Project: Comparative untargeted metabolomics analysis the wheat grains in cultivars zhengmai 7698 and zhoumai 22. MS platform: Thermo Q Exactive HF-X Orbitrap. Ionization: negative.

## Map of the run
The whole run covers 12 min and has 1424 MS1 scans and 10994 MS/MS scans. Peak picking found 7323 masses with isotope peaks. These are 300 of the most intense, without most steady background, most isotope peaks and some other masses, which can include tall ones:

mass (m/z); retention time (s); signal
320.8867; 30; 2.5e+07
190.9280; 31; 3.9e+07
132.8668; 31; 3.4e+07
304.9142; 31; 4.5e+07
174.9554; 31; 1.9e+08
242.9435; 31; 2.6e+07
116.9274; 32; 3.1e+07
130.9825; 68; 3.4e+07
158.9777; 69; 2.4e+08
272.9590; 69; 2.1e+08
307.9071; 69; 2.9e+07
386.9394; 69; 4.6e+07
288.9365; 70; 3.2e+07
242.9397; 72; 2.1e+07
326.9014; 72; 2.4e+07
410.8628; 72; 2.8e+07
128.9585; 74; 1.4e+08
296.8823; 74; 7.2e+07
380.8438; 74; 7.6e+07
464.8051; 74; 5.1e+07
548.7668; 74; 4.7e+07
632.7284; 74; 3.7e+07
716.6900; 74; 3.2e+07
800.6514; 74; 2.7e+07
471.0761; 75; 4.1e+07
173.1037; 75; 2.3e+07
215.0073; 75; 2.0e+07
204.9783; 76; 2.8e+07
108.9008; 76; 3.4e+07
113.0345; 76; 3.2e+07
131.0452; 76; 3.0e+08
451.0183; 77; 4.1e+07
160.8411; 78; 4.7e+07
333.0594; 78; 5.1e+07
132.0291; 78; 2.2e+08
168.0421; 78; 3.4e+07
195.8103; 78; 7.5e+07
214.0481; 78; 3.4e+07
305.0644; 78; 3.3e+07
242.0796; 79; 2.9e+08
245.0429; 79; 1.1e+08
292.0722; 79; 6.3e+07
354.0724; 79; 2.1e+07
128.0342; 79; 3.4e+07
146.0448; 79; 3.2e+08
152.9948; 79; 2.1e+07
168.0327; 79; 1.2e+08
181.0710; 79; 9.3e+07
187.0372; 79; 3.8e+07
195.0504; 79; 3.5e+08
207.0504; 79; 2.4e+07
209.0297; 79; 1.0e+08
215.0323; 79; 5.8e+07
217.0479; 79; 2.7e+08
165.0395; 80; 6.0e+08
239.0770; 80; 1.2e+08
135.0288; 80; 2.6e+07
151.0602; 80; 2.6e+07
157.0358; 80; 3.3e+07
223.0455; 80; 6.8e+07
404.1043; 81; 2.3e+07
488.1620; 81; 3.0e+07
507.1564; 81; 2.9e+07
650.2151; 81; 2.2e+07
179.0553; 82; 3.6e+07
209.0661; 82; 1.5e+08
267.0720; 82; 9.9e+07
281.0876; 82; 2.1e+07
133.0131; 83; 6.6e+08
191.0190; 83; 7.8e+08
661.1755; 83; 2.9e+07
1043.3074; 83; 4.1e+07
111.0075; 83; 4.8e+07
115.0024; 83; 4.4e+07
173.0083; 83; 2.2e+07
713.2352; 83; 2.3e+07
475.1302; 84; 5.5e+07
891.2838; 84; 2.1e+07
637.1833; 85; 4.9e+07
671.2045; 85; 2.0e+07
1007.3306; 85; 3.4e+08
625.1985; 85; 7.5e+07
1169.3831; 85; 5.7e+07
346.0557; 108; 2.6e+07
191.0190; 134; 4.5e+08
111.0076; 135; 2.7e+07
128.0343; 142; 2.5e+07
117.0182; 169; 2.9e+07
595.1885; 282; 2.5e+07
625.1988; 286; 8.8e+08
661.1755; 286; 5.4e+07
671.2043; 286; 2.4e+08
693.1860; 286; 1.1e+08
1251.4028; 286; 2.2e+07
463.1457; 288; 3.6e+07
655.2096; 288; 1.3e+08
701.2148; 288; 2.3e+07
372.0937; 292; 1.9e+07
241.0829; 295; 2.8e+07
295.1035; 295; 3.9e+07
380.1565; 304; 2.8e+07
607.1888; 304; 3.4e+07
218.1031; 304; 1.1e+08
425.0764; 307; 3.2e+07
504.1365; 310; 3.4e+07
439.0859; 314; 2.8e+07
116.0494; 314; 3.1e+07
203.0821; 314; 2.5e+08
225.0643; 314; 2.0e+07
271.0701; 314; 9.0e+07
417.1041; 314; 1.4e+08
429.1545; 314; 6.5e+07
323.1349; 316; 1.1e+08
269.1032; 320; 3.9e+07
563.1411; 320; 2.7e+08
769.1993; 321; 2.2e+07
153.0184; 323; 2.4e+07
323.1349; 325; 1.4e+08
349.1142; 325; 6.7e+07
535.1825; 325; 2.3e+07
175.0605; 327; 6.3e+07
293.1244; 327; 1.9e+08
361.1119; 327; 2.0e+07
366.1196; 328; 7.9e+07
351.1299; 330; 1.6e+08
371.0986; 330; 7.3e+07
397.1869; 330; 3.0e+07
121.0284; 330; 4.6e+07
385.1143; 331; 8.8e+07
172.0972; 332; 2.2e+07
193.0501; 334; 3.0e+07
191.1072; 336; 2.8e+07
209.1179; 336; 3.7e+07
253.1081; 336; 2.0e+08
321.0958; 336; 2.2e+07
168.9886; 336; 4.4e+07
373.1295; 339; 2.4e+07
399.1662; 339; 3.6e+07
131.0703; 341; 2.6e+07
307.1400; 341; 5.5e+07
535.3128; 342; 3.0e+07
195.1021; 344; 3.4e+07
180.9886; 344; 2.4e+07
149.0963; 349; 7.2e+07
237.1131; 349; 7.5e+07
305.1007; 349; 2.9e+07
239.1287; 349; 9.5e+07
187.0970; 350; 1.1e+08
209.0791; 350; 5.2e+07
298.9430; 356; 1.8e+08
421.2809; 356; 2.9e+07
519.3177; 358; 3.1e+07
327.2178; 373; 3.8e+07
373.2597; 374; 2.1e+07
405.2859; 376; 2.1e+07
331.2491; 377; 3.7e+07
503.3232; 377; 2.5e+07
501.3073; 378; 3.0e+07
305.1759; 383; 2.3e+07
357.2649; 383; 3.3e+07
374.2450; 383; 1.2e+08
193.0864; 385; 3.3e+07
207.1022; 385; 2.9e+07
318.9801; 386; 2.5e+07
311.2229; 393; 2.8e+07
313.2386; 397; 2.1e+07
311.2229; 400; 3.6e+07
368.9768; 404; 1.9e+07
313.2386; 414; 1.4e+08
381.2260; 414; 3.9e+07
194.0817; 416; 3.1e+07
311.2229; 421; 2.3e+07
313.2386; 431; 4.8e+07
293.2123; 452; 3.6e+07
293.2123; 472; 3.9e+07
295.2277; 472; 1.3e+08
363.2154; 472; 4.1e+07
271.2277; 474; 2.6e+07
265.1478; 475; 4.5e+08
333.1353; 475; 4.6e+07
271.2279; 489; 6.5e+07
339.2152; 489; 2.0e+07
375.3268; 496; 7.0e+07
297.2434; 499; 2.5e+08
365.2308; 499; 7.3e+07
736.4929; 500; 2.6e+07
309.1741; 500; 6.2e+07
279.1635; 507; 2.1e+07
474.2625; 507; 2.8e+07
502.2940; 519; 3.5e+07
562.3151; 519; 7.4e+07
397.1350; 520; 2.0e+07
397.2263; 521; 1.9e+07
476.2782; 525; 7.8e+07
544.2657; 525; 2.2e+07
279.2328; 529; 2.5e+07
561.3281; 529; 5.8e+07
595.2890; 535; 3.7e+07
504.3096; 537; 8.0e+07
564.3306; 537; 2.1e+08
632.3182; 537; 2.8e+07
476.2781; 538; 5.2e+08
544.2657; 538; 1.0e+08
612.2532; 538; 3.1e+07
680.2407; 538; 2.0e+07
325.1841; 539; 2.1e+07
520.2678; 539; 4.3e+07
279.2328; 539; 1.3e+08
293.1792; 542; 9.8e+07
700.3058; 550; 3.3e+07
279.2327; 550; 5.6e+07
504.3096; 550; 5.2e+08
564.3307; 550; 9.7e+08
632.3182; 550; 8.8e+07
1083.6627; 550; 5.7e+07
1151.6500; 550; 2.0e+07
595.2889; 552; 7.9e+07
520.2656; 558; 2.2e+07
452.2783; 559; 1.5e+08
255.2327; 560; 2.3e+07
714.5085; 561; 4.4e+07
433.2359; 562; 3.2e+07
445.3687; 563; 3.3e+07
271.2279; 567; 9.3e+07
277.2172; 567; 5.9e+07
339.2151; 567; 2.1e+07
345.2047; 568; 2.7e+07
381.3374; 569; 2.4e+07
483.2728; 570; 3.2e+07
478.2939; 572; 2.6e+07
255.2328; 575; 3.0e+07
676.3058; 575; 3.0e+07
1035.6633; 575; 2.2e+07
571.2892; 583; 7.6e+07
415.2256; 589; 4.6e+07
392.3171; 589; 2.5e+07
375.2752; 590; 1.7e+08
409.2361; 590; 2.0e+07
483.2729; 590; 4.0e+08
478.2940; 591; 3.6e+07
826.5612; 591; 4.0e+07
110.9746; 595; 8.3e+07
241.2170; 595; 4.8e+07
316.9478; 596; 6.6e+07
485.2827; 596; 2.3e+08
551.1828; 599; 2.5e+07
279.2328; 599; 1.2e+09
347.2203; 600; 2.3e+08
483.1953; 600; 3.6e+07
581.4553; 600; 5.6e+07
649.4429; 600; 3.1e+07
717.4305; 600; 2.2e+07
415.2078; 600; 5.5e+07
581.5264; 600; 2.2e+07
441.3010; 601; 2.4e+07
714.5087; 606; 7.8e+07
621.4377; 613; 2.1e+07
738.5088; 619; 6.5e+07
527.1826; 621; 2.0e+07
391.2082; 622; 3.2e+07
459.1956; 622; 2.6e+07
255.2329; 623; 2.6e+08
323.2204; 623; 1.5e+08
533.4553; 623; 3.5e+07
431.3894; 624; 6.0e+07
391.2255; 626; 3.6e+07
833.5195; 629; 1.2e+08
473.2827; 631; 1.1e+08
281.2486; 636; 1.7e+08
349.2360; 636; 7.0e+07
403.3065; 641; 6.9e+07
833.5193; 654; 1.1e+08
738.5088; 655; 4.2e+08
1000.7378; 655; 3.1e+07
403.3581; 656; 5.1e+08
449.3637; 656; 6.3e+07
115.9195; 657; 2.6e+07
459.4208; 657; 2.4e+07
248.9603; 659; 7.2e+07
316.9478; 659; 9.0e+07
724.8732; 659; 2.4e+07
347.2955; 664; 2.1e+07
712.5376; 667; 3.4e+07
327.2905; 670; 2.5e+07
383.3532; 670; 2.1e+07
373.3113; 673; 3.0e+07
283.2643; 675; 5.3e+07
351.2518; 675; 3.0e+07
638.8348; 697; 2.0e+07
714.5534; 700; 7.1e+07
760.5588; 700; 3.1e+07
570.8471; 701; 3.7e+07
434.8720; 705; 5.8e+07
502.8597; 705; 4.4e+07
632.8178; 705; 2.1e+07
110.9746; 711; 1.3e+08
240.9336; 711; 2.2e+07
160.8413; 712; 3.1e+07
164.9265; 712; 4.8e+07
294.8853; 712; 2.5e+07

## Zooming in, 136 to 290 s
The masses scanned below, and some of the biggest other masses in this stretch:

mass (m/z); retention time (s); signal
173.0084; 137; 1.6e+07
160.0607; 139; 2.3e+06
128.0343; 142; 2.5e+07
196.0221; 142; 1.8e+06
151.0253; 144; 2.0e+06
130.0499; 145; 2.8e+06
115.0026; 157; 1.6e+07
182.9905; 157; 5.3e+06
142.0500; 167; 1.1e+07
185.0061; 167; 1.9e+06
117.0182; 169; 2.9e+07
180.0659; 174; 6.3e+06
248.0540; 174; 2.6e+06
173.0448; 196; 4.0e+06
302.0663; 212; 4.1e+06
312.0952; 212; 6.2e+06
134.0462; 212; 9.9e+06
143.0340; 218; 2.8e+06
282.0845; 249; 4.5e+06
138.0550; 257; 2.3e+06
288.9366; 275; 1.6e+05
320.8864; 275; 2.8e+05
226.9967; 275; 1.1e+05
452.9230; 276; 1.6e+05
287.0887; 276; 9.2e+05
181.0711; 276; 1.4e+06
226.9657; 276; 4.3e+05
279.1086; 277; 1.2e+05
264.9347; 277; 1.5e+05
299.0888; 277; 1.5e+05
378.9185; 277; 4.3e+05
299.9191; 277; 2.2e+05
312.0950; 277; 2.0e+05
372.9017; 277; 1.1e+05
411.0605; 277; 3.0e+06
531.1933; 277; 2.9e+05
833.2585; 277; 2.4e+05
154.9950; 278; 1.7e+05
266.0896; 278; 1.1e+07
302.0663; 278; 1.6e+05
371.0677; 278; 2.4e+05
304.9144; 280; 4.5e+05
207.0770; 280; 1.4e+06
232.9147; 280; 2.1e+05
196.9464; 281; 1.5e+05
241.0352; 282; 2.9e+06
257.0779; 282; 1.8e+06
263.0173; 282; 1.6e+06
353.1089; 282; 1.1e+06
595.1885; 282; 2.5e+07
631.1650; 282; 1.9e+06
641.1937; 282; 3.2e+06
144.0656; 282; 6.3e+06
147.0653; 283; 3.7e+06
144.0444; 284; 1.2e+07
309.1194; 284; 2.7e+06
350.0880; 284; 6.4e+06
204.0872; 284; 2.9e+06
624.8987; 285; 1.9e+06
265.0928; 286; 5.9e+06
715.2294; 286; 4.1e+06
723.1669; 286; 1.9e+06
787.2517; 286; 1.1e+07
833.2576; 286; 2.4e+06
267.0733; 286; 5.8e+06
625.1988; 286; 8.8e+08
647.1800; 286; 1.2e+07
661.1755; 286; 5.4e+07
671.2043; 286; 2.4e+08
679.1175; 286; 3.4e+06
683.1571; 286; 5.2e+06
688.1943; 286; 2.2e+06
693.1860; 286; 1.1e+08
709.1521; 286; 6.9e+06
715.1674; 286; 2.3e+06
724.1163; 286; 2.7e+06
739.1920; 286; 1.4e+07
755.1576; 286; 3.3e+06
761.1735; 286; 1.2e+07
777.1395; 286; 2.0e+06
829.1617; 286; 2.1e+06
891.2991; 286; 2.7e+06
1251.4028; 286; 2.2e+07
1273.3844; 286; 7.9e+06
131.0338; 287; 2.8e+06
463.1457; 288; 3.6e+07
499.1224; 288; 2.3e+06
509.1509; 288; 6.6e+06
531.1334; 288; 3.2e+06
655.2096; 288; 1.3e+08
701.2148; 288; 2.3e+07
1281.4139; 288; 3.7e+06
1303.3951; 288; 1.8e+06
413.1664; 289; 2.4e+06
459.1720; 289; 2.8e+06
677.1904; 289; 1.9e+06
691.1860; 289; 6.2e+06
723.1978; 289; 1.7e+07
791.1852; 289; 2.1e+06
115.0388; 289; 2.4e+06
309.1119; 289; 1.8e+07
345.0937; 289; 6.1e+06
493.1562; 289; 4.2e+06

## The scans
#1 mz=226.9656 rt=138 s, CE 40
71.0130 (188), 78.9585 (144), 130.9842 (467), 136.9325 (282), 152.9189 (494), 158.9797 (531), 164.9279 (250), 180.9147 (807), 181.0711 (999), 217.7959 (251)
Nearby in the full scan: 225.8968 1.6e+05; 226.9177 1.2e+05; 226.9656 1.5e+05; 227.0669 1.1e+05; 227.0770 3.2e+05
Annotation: Likely inorganic or metal-containing ion. This scan alone may not settle the call. The spectrum may be mixed.

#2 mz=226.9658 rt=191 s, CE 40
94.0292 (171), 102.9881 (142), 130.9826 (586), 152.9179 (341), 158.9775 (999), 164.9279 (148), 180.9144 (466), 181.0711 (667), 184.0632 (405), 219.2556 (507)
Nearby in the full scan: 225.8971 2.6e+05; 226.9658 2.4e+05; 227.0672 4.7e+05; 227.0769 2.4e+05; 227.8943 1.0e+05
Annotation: Likely inorganic or metal-containing ion. This scan alone may not settle the call. The spectrum may be mixed.

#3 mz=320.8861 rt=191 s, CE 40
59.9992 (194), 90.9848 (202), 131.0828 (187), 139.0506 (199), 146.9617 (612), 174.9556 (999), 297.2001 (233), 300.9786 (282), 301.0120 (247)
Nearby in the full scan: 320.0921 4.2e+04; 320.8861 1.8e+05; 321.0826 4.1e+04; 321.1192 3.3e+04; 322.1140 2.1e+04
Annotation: Likely inorganic or metal-containing ion. This scan alone may not settle the call.

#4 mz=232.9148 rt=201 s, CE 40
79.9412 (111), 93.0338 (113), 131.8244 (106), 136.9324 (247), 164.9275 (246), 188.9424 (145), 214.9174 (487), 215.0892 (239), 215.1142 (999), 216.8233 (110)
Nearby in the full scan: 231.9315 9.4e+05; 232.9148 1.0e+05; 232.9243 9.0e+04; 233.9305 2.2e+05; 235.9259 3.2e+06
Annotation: Likely inorganic or metal-containing ion. The spectrum may be mixed.

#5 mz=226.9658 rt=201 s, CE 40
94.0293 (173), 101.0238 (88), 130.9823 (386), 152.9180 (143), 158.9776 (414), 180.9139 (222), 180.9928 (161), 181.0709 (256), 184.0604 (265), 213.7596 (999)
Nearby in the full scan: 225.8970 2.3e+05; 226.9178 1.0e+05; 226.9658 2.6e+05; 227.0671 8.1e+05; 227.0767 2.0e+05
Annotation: Formula: undetermined. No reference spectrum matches. The spectrum may be mixed.

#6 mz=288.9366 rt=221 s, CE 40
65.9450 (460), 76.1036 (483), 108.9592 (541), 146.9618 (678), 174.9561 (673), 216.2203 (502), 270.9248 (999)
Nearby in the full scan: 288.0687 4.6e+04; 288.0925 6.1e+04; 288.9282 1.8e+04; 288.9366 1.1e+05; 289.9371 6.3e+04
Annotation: Likely inorganic or metal-containing ion.

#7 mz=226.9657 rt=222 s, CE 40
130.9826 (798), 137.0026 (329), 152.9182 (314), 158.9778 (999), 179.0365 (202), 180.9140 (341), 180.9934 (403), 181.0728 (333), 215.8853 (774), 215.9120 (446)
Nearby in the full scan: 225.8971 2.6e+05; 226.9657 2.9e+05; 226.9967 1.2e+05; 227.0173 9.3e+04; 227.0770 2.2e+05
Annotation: Likely inorganic or metal-containing ion. The spectrum may be mixed.

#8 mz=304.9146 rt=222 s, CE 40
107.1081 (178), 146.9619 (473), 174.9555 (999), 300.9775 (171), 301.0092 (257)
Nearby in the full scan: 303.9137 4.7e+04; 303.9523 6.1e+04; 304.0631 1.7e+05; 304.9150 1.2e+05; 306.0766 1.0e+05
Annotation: Likely inorganic or metal-containing ion.

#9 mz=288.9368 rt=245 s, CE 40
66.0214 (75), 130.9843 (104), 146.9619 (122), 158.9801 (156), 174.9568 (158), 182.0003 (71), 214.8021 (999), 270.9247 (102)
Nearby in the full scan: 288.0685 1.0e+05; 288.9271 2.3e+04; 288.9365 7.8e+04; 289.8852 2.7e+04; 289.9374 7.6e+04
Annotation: Likely inorganic or metal-containing ion.

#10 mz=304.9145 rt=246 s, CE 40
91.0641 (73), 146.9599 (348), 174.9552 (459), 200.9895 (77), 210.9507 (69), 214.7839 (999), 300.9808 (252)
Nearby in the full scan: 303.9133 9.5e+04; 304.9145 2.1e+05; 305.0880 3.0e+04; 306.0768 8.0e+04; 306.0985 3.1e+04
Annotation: Likely inorganic or metal-containing ion.

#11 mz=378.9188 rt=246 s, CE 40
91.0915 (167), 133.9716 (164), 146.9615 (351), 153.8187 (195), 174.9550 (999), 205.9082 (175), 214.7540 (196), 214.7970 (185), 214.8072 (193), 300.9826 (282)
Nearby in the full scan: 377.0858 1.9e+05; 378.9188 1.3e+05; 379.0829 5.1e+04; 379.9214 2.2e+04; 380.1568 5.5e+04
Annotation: Likely inorganic or metal-containing ion.

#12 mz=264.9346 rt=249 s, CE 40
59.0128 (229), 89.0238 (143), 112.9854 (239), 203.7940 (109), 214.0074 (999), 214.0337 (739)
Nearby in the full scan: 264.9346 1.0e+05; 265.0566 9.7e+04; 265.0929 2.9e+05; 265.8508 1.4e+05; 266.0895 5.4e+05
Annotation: Formula: undetermined. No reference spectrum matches. The spectrum may be mixed.

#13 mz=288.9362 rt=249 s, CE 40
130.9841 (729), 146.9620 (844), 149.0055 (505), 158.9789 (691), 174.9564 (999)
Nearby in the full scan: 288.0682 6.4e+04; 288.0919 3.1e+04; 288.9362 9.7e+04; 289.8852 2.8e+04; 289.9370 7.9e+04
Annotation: Likely inorganic or metal-containing ion.

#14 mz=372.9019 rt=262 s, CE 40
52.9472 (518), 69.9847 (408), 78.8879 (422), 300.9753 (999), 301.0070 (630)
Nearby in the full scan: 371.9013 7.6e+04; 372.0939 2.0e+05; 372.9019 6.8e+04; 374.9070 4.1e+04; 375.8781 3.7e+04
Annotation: Likely inorganic or metal-containing ion.

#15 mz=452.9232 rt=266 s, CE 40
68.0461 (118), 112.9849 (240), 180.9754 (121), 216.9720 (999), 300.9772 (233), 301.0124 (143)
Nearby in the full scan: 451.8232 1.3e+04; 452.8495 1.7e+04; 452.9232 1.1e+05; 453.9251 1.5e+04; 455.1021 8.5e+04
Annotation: Likely inorganic or metal-containing ion.

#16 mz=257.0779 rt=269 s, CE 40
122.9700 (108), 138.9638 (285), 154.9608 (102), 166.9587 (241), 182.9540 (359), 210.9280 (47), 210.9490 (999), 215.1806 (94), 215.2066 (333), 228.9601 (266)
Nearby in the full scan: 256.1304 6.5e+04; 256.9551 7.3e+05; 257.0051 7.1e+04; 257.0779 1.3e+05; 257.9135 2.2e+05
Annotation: Likely inorganic or metal-containing ion. The spectrum may be mixed.

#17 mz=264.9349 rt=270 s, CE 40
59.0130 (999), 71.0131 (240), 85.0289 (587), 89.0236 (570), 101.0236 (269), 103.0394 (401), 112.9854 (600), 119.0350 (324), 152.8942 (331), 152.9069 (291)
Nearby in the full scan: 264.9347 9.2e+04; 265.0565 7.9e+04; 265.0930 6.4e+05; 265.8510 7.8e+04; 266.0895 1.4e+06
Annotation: Probably not a sample metabolite as such: salt cluster ion, C4H4O8Na2K-. This scan alone may not settle the call. The spectrum may be mixed.

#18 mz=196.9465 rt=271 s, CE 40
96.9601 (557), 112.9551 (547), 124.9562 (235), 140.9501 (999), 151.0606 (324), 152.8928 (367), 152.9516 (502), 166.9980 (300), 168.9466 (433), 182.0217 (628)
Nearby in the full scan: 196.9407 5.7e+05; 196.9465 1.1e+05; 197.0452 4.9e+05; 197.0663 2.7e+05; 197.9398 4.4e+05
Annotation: Formula: undetermined. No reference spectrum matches. The spectrum may be mixed.

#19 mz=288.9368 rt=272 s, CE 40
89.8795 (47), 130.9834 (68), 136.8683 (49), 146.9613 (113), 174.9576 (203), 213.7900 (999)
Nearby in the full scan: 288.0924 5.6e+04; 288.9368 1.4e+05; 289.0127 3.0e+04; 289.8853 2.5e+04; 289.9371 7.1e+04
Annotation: Likely inorganic or metal-containing ion.

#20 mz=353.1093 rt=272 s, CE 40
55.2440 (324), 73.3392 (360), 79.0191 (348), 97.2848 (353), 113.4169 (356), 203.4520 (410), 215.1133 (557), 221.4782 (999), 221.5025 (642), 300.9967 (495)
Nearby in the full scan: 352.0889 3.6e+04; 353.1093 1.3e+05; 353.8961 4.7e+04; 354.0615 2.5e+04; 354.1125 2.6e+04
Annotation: Tentative composition C13H21O11-. This scan alone may not settle the call. Much of the strong signal is not assigned to this ion.

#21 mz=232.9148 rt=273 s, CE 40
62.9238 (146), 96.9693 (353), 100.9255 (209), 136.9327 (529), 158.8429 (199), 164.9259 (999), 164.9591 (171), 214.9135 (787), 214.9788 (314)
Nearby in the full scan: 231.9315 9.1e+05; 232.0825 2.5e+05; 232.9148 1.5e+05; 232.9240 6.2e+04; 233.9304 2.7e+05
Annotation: Likely inorganic or metal-containing ion. The spectrum may be mixed.

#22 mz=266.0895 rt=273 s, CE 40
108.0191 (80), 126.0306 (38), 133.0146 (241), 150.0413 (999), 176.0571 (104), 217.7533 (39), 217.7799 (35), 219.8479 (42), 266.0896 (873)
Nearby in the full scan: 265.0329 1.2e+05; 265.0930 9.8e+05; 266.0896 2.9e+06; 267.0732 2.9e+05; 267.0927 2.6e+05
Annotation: Level 2: 2'-Deoxyguanosine | C10H13N5O4 | [M-H]- | N=c1nc(O)c2ncn(C3CC(O)C(CO)O3)c2[nH]1 No standard was run, so an isomer is possible. Belongs to Nucleosides, nucleotides, and analogues > Purine nucleosides.
Assigned peaks: 108.0191 = C4H2N3O-; 126.0306 = C4H4N3O2-; 150.0413 = C5H4N5O-; 176.0571 = C7H6N5O-; 266.0896 = precursor

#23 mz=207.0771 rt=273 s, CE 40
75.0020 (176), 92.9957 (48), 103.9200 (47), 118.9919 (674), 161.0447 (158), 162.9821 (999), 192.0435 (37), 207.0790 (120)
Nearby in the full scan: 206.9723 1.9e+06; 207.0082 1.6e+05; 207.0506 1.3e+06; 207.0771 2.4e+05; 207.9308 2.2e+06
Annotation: Tentative composition C10H11N2O3-. Another ion of the same compound would help confirm this. Much of the strong signal is not assigned to this ion. The spectrum may be mixed.

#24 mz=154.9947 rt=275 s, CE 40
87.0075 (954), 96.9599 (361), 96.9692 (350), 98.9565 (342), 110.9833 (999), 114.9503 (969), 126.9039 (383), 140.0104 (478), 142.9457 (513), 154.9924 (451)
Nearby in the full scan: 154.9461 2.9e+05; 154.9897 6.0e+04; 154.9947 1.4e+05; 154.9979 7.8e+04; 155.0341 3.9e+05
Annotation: Formula: undetermined. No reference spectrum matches. The spectrum may be mixed.

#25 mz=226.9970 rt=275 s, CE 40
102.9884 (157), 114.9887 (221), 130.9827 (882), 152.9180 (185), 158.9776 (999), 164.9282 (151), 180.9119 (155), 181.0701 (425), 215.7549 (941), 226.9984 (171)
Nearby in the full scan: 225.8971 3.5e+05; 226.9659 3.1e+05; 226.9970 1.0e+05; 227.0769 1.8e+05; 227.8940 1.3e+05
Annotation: Likely inorganic or metal-containing ion. The spectrum may be mixed.

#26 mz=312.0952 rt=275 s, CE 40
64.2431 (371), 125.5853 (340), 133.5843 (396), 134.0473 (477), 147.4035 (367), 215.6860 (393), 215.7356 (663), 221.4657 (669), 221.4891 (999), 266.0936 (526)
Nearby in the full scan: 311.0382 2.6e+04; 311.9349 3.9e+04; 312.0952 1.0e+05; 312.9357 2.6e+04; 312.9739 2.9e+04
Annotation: Elutes with scan 22, and together they fit one molecule, C10H13N5O4, as [M-H]- there and [M+HCOO]- here. The ion is then C11H14N5O6-.

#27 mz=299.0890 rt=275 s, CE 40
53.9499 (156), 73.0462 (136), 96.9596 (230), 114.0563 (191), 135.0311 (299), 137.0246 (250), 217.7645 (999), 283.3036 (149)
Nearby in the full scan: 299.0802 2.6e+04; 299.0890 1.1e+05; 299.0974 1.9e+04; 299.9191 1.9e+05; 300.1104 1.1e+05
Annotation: Tentative composition C12H15N2O7-. Another ion of the same compound would help confirm this. Much of the strong signal is not assigned to this ion. The spectrum may be mixed.

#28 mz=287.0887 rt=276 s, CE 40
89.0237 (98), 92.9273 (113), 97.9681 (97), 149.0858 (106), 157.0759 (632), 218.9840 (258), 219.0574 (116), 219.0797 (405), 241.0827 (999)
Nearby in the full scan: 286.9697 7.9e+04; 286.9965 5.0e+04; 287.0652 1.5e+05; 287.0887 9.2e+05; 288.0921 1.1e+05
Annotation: Tentative composition C11H15N2O7-. This scan alone may not settle the call.

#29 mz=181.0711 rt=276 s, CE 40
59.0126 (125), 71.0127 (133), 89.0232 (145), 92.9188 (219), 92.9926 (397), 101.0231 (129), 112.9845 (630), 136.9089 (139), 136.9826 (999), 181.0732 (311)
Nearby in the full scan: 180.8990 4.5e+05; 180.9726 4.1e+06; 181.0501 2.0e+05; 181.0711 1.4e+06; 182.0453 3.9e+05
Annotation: Formula: undetermined. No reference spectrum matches. The spectrum may be mixed.

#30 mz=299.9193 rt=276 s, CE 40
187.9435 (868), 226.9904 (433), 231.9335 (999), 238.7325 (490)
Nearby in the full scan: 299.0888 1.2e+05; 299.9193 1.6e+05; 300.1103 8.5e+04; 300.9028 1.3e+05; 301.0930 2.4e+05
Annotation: Likely inorganic or metal-containing ion.

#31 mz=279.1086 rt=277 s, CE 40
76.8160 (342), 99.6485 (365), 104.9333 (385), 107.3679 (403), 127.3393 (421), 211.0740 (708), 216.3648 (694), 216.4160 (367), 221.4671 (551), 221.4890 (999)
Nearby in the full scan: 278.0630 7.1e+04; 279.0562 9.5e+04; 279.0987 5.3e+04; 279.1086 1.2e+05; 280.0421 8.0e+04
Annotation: Tentative composition C11H19O8-. This scan alone may not settle the call. Much of the strong signal is not assigned to this ion. The spectrum may be mixed.

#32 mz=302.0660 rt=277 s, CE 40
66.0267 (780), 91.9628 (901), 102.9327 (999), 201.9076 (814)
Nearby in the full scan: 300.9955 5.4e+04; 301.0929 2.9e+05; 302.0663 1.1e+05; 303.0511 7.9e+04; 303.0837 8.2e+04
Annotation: Elutes with scan 22, and the two masses fit one molecule, C10H13N5O4, as [M-H]- there and [M+Cl]- here. Going by this scan only: Likely inorganic or metal-containing ion.

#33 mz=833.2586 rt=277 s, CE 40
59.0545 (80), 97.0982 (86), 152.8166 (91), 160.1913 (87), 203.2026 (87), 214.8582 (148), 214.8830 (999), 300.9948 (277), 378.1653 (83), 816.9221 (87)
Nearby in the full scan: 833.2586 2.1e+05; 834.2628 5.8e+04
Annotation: Tentative composition C32H49O25-. Another ion of the same compound would help confirm this. Much of the strong signal is not assigned to this ion.

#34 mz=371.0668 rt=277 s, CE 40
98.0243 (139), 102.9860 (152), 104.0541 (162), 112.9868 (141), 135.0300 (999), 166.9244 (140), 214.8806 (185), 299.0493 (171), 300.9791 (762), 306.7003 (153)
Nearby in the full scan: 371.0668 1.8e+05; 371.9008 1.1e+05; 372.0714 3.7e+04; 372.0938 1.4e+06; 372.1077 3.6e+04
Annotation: Formula: undetermined. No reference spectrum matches.

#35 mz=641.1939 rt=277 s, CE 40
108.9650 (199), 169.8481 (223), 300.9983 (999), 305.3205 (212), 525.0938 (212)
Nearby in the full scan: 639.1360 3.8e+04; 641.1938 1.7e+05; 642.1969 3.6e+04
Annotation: Composition C25H37O19-; not identified further. Another ion of the same compound would help confirm this.

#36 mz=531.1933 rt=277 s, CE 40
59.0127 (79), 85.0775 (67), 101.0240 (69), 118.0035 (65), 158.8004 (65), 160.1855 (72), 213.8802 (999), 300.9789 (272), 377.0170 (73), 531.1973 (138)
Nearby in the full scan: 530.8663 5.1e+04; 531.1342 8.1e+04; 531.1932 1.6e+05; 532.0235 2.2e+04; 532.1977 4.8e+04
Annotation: Tentative composition C20H35O16-. Another ion of the same compound would help confirm this. Much of the strong signal is not assigned to this ion.

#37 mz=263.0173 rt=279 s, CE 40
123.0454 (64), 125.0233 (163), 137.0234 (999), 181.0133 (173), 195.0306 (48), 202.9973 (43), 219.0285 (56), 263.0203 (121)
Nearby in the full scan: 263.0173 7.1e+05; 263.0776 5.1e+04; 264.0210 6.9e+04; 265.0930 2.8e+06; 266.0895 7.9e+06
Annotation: Composition C10H8NaO7-; not identified further. Another ion of the same compound would help confirm this.
Assigned peaks: 125.0233 = C6H5O3-; 137.0234 = C7H5O3-; 181.0133 = C8H5O5-

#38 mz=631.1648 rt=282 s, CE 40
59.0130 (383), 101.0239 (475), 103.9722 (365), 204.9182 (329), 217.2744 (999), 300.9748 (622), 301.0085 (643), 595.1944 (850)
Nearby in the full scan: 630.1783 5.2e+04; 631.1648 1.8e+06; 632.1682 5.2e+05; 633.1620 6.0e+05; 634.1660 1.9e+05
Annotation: Appears at about the same time as scan 35, and the two masses fit one molecule, C24H36O17, as [M+HCOO]- there and [M+Cl]- here. So this ion is probably C24H36ClO17-.

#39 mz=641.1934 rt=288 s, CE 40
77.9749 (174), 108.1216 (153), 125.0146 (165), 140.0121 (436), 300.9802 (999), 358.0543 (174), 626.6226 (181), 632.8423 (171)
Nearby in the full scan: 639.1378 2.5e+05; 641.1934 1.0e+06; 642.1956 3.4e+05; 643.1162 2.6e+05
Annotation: Composition C25H37O19-; not identified further. Another ion of the same compound would help confirm this.

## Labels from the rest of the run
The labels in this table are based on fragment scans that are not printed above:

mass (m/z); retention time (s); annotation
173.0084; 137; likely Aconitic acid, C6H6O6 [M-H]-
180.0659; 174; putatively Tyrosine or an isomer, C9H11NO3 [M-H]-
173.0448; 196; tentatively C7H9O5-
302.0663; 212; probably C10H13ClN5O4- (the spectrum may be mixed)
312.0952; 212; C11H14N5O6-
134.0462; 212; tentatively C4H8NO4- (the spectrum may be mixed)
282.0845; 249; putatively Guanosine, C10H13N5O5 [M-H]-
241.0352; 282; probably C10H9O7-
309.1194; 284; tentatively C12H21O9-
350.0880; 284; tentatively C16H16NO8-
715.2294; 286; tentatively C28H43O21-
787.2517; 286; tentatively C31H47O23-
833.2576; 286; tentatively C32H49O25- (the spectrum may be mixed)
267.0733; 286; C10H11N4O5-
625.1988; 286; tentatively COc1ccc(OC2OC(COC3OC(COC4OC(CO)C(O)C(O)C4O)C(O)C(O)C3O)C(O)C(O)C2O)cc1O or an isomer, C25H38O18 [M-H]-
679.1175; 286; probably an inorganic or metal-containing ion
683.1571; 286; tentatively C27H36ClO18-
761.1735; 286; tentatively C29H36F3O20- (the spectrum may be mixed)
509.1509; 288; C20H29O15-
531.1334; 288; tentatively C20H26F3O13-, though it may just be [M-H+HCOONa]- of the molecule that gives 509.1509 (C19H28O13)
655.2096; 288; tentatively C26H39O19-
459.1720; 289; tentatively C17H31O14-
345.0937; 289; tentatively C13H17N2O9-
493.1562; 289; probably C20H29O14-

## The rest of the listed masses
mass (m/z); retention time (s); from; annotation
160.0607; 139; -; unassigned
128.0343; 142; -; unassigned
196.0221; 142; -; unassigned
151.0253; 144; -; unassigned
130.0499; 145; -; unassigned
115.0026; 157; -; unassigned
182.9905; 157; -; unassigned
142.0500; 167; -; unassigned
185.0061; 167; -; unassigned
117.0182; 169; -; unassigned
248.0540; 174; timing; probably [M-H+HCOONa]- of the molecule that gives 180.0659 (putatively Tyrosine or an isomer)
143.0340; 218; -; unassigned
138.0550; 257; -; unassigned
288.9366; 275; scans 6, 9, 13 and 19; probably an inorganic or metal-containing ion
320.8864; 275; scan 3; probably an inorganic or metal-containing ion
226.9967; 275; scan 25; probably an inorganic or metal-containing ion
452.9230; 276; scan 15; probably an inorganic or metal-containing ion
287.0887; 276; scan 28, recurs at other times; tentatively C11H15N2O7- (perhaps background, or a peak's tail)
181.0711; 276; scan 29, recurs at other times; unassigned (perhaps background, or a peak's tail)
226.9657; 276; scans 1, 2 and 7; probably an inorganic or metal-containing ion
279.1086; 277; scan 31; tentatively C11H19O8- (the spectrum may be mixed)
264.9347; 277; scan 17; probably a salt cluster ion
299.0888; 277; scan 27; tentatively C12H15N2O7- (the spectrum may be mixed)
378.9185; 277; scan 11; probably an inorganic or metal-containing ion
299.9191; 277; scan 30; probably an inorganic or metal-containing ion
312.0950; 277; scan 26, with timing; probably [M+HCOO]- of the molecule that gives 266.0896 (putatively 2'-Deoxyguanosine)
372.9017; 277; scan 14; probably an inorganic or metal-containing ion
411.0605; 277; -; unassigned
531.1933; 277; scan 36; tentatively C20H35O16- (the spectrum may be mixed)
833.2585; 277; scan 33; tentatively C32H49O25- (the spectrum may be mixed)
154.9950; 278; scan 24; unassigned
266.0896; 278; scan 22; putatively 2'-Deoxyguanosine, C10H13N5O4 [M-H]-
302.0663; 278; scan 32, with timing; probably [M+Cl]- of the molecule that gives 266.0896 (putatively 2'-Deoxyguanosine)
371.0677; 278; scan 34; unassigned
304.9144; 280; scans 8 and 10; probably an inorganic or metal-containing ion
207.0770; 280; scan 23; tentatively C10H11N2O3- (the spectrum may be mixed)
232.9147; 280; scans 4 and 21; probably an inorganic or metal-containing ion
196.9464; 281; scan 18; unassigned
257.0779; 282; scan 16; probably an inorganic or metal-containing ion
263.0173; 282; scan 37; probably C10H8NaO7-
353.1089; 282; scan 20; tentatively C13H21O11- (the spectrum may be mixed)
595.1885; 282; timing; probably [M-H]- of the molecule that gives 641.1937 (C24H36O17)
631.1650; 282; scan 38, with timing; probably [M+Cl]- of the molecule that gives 641.1937 (C24H36O17)
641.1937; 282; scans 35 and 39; probably C25H37O19-, which with 595.1885 and 631.1650 fits [M+HCOO]- of C24H36O17
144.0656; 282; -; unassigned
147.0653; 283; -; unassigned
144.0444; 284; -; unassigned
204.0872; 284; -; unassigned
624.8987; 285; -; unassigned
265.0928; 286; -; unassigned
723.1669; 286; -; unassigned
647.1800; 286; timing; probably [M+Na-2H]- of the molecule that gives 625.1988 (C25H38O18)
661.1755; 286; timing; probably [M+Cl]- of the molecule that gives 625.1988 (C25H38O18)
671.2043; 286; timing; probably [M+HCOO]- of the molecule that gives 625.1988 (C25H38O18)
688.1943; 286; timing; probably [M+NO3]- of the molecule that gives 625.1988 (C25H38O18)
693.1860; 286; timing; probably [M-H+HCOONa]- of the molecule that gives 625.1988 (C25H38O18)
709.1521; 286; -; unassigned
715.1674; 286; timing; probably [M-H]- of the molecule that gives 761.1735 (tentatively C28H35F3O18)
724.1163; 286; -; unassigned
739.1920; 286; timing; probably [M+CF3COO]- of the molecule that gives 625.1988 (C25H38O18)
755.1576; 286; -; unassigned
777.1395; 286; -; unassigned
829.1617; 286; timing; probably [M+HCOO+HCOONa]- of the molecule that gives 761.1735 (tentatively C28H35F3O18)
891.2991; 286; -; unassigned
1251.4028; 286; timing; probably [2M-H]- of the molecule that gives 625.1988 (C25H38O18)
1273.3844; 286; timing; probably [2M+Na-2H]- of the molecule that gives 625.1988 (C25H38O18)
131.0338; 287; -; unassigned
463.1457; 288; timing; probably [M-H]- of the molecule that gives 509.1509 (C19H28O13)
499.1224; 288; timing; probably [M+Cl]- of the molecule that gives 509.1509 (C19H28O13)
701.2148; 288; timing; probably [M+HCOO]- of the molecule that gives 655.2096 (tentatively C26H40O19)
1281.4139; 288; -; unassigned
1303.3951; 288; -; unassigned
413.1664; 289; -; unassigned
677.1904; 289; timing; probably [M+Na-2H]- of the molecule that gives 655.2096 (tentatively C26H40O19)
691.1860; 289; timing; probably [M+Cl]- of the molecule that gives 655.2096 (tentatively C26H40O19)
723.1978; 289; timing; probably [M-H+HCOONa]- of the molecule that gives 655.2096 (tentatively C26H40O19)
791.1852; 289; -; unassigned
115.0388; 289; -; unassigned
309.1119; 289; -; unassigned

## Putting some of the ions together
- At 174 s, 2 masses probably come from one molecule, putatively Tyrosine or an isomer (C9H11NO3): 180.0659 [M-H]- and 248.0540 [M-H+HCOONa]-.
- At 278 s, 3 masses probably come from one molecule, putatively 2'-Deoxyguanosine (C10H13N5O4): 266.0896 [M-H]-, 312.0950 [M+HCOO]- and 302.0663 [M+Cl]-.
- At 282 s, 3 masses probably come from one molecule, C24H36O17: 641.1937 [M+HCOO]-, 595.1885 [M-H]- and 631.1650 [M+Cl]-.
- At 286 s, 9 masses probably come from one molecule, tentatively COc1ccc(OC2OC(COC3OC(COC4OC(CO)C(O)C(O)C4O)C(O)C(O)C3O)C(O)C(O)C2O)cc1O or an isomer (C25H38O18): 625.1988 [M-H]-, 671.2043 [M+HCOO]-, 661.1755 [M+Cl]-, 688.1943 [M+NO3]-, 647.1800 [M+Na-2H]-, 693.1860 [M-H+HCOONa]-, 739.1920 [M+CF3COO]-, 1251.4028 [2M-H]- and 1273.3844 [2M+Na-2H]-.
- At 286 s, 3 masses probably come from one molecule, C28H35F3O18: 761.1735 [M+HCOO]-, 715.1674 [M-H]- and 829.1617 [M+HCOO+HCOONa]-.
- At 288 s, 5 masses probably come from one molecule, C26H40O19: 655.2096 [M-H]-, 701.2148 [M+HCOO]-, 691.1860 [M+Cl]-, 677.1904 [M+Na-2H]- and 723.1978 [M-H+HCOONa]-.
- At 288 s, 3 masses probably come from one molecule, C19H28O13: 509.1509 [M+HCOO]-, 463.1457 [M-H]- and 499.1224 [M+Cl]-.